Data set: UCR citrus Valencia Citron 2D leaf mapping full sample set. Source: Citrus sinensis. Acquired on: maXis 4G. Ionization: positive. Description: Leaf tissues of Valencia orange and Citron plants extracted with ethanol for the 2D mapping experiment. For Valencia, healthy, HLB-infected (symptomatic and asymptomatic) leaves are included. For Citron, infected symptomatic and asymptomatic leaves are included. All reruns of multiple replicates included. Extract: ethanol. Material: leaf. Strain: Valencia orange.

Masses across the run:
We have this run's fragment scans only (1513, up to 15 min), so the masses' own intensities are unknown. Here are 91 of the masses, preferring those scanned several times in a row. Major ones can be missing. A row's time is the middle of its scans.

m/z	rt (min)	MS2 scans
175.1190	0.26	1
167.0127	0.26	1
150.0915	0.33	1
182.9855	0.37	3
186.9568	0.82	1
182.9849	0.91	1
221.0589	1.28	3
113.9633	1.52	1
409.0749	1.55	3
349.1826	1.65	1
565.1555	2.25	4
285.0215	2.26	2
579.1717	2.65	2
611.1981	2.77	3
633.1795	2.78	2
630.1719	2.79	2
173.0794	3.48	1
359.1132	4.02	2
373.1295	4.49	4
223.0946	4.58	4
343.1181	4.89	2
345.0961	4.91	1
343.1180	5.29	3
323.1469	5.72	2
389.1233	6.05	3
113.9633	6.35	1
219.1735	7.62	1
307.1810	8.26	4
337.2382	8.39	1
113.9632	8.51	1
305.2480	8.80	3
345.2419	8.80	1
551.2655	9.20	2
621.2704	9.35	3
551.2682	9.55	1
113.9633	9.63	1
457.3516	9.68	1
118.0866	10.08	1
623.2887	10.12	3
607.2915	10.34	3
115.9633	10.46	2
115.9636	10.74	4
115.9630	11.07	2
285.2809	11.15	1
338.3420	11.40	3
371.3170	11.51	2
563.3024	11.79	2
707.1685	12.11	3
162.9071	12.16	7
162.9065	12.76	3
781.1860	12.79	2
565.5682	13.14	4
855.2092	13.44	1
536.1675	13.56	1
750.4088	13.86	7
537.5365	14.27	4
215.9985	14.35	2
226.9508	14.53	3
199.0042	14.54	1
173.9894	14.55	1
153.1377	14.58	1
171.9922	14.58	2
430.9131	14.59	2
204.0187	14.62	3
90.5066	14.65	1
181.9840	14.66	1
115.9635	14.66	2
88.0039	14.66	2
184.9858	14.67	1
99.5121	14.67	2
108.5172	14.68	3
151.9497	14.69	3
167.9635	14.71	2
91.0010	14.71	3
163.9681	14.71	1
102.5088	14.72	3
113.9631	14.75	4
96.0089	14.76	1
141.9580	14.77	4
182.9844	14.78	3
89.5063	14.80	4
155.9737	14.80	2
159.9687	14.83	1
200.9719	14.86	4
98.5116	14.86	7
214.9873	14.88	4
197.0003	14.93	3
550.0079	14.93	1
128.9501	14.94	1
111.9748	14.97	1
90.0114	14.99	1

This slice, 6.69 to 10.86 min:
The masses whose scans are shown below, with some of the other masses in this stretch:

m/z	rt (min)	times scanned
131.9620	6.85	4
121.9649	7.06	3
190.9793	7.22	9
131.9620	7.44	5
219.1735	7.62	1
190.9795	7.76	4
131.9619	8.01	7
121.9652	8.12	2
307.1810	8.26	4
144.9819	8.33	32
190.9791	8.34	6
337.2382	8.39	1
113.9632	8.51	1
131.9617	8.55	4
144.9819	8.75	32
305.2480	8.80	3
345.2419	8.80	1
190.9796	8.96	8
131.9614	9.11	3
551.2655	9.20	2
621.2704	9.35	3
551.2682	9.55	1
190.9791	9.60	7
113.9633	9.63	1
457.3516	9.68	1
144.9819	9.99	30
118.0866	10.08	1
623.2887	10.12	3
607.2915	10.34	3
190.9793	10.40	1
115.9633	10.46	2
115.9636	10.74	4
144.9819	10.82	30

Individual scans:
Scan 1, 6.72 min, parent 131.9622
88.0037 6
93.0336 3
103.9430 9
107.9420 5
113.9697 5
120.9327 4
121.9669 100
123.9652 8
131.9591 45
Likely inorganic or metal-containing ion. This scan alone may not settle the call.

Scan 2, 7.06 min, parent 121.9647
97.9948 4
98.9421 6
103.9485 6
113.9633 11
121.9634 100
Likely inorganic or metal-containing ion. This scan alone may not settle the call.

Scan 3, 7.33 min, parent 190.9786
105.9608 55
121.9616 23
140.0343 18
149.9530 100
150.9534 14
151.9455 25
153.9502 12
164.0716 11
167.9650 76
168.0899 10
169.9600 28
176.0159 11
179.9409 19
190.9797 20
Likely inorganic or metal-containing ion.

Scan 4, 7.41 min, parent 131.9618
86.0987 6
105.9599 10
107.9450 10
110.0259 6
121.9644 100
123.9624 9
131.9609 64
Likely inorganic or metal-containing ion. This scan alone may not settle the call.

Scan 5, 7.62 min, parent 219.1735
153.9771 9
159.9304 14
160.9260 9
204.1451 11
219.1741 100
Ion formula probably C15H23O+. This scan alone may not settle the call.

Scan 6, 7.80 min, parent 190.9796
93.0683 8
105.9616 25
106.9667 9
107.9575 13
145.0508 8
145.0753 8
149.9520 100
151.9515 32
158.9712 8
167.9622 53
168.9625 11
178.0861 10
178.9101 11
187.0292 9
Likely inorganic or metal-containing ion.

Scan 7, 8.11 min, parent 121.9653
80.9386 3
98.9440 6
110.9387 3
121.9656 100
Likely inorganic or metal-containing ion. This scan alone may not settle the call.

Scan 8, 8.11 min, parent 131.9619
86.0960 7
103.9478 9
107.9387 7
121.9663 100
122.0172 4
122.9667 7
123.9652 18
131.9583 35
Likely inorganic or metal-containing ion.

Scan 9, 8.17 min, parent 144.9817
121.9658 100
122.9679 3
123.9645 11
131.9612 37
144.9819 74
Likely inorganic or metal-containing ion.

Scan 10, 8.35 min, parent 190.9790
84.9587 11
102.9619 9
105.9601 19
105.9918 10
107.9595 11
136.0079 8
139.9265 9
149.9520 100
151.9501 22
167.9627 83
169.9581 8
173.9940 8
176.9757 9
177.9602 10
Likely inorganic or metal-containing ion.

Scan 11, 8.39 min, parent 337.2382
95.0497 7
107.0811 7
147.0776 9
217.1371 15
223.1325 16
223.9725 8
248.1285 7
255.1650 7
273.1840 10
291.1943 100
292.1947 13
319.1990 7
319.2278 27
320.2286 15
C20H33O4+; most likely C20H32O4 as [M+H]+. No structure assigned.
Assigned peaks: m/z 95.0497 C6H7O+; m/z 223.1325 C13H19O3+ (C7H14O lost); m/z 273.1840 C18H25O2+; m/z 291.1943 C18H27O3+ (C2H6O lost); m/z 319.2278 C20H31O3+ (H2O lost)

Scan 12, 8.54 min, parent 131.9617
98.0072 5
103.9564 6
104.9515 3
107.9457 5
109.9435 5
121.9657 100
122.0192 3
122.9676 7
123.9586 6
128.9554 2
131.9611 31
Likely inorganic or metal-containing ion. This scan alone may not settle the call.

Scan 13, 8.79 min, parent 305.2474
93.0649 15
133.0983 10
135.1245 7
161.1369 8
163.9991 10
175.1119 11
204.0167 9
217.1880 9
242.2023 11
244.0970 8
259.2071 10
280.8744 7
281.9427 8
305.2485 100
Composition C20H33O2+; not identified further.

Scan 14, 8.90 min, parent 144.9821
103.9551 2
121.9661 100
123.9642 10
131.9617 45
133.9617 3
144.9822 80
Likely inorganic or metal-containing ion.

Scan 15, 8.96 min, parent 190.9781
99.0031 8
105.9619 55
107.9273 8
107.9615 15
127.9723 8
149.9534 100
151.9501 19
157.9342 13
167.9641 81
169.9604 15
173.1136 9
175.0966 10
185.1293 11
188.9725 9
Likely inorganic or metal-containing ion.

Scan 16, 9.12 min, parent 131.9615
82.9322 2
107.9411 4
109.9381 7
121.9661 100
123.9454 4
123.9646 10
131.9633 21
Likely inorganic or metal-containing ion. This scan alone may not settle the call.

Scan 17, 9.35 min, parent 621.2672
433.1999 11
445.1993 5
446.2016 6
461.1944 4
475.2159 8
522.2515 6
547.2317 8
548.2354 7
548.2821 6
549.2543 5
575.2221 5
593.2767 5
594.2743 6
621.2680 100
Mass differences fit C2H6O to 575.2221.

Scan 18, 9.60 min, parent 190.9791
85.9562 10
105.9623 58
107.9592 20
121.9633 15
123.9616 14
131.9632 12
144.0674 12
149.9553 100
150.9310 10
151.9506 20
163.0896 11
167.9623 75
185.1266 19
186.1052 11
Likely inorganic or metal-containing ion.

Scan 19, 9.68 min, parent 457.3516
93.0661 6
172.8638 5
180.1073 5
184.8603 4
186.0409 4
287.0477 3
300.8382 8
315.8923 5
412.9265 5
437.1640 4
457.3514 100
Ion formula probably C24H50NaO6+. This ion alone may not settle the call.

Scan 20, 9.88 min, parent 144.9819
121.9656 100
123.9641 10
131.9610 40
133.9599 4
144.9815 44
Likely inorganic or metal-containing ion.

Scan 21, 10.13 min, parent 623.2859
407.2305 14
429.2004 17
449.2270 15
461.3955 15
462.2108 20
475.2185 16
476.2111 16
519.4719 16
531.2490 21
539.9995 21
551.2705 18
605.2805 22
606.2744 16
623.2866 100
Ion formula probably C36H39N4O6+. This scan alone may not settle the call.
Assigned peaks: m/z 429.2004 C23H29N2O6+ (C13H10N2 lost); m/z 476.2111 C34H26N3+; m/z 531.2490 C31H35N2O6+ (C5H4N2 lost); m/z 623.2866 precursor

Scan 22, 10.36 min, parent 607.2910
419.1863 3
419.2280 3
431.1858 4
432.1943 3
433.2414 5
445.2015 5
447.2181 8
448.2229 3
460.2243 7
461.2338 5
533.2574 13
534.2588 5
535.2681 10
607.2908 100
C36H39N4O5+; most likely C36H38N4O5 as [M+H]+. No structure assigned. Likely class: Tetrapyrroles and derivatives.
Assigned peaks: m/z 419.2280 C21H31N4O5+ (C15H8 lost); m/z 432.1943 C30H26NO2+ (C6H13N3O3 lost); m/z 461.2338 C30H29N4O+ (C6H10O4 lost); m/z 533.2574 C33H33N4O3+ (C3H6O2 lost); m/z 535.2681 C33H35N4O3+ (C3H4O2 lost); m/z 607.2908 precursor

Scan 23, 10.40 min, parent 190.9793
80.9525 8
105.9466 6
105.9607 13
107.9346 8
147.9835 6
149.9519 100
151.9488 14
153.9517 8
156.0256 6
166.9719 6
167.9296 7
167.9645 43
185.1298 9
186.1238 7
Likely inorganic or metal-containing ion.

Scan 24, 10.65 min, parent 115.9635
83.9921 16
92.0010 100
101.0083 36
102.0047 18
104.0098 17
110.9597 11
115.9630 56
Likely inorganic or metal-containing ion. This scan alone may not settle the call.

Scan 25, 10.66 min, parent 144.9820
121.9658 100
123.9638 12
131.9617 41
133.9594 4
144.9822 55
Likely inorganic or metal-containing ion.

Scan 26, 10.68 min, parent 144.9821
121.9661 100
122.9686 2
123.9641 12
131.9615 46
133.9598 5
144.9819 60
Likely inorganic or metal-containing ion.

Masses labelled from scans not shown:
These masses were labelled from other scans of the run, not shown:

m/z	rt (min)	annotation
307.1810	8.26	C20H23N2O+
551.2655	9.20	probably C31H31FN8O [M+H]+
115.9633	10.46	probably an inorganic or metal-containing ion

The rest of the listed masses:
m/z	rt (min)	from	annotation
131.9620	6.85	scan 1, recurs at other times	probably an inorganic or metal-containing ion (perhaps background, or a peak's tail)
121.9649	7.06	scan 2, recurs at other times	probably an inorganic or metal-containing ion (perhaps background, or a peak's tail)
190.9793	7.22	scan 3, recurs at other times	probably an inorganic or metal-containing ion (perhaps background, or a peak's tail)
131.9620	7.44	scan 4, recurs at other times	probably an inorganic or metal-containing ion (perhaps background, or a peak's tail)
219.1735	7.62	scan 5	tentatively C15H23O+
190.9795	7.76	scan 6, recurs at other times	probably an inorganic or metal-containing ion (perhaps background, or a peak's tail)
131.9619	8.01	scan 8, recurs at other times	probably an inorganic or metal-containing ion (perhaps background, or a peak's tail)
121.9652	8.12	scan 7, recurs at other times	probably an inorganic or metal-containing ion (perhaps background, or a peak's tail)
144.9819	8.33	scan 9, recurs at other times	probably an inorganic or metal-containing ion (perhaps background, or a peak's tail)
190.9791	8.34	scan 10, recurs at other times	probably an inorganic or metal-containing ion (perhaps background, or a peak's tail)
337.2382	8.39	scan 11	probably C20H32O4 [M+H]+
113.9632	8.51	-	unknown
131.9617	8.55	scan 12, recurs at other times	probably an inorganic or metal-containing ion (perhaps background, or a peak's tail)
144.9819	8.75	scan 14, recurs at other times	probably an inorganic or metal-containing ion (perhaps background, or a peak's tail)
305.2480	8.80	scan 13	probably C20H33O2+
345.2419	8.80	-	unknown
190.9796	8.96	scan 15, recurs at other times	probably an inorganic or metal-containing ion (perhaps background, or a peak's tail)
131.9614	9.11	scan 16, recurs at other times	probably an inorganic or metal-containing ion (perhaps background, or a peak's tail)
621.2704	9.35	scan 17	unknown
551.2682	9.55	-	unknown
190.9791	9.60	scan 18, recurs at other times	probably an inorganic or metal-containing ion (perhaps background, or a peak's tail)
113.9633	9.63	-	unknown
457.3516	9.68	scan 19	tentatively C24H50NaO6+
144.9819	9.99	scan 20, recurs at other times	probably an inorganic or metal-containing ion (perhaps background, or a peak's tail)
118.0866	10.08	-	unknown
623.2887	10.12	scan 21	tentatively C36H39N4O6+
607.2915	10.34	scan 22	probably C36H38N4O5 [M+H]+
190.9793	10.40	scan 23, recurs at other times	probably an inorganic or metal-containing ion (perhaps background, or a peak's tail)
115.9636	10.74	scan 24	probably an inorganic or metal-containing ion
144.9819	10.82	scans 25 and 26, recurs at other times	probably an inorganic or metal-containing ion (perhaps background, or a peak's tail)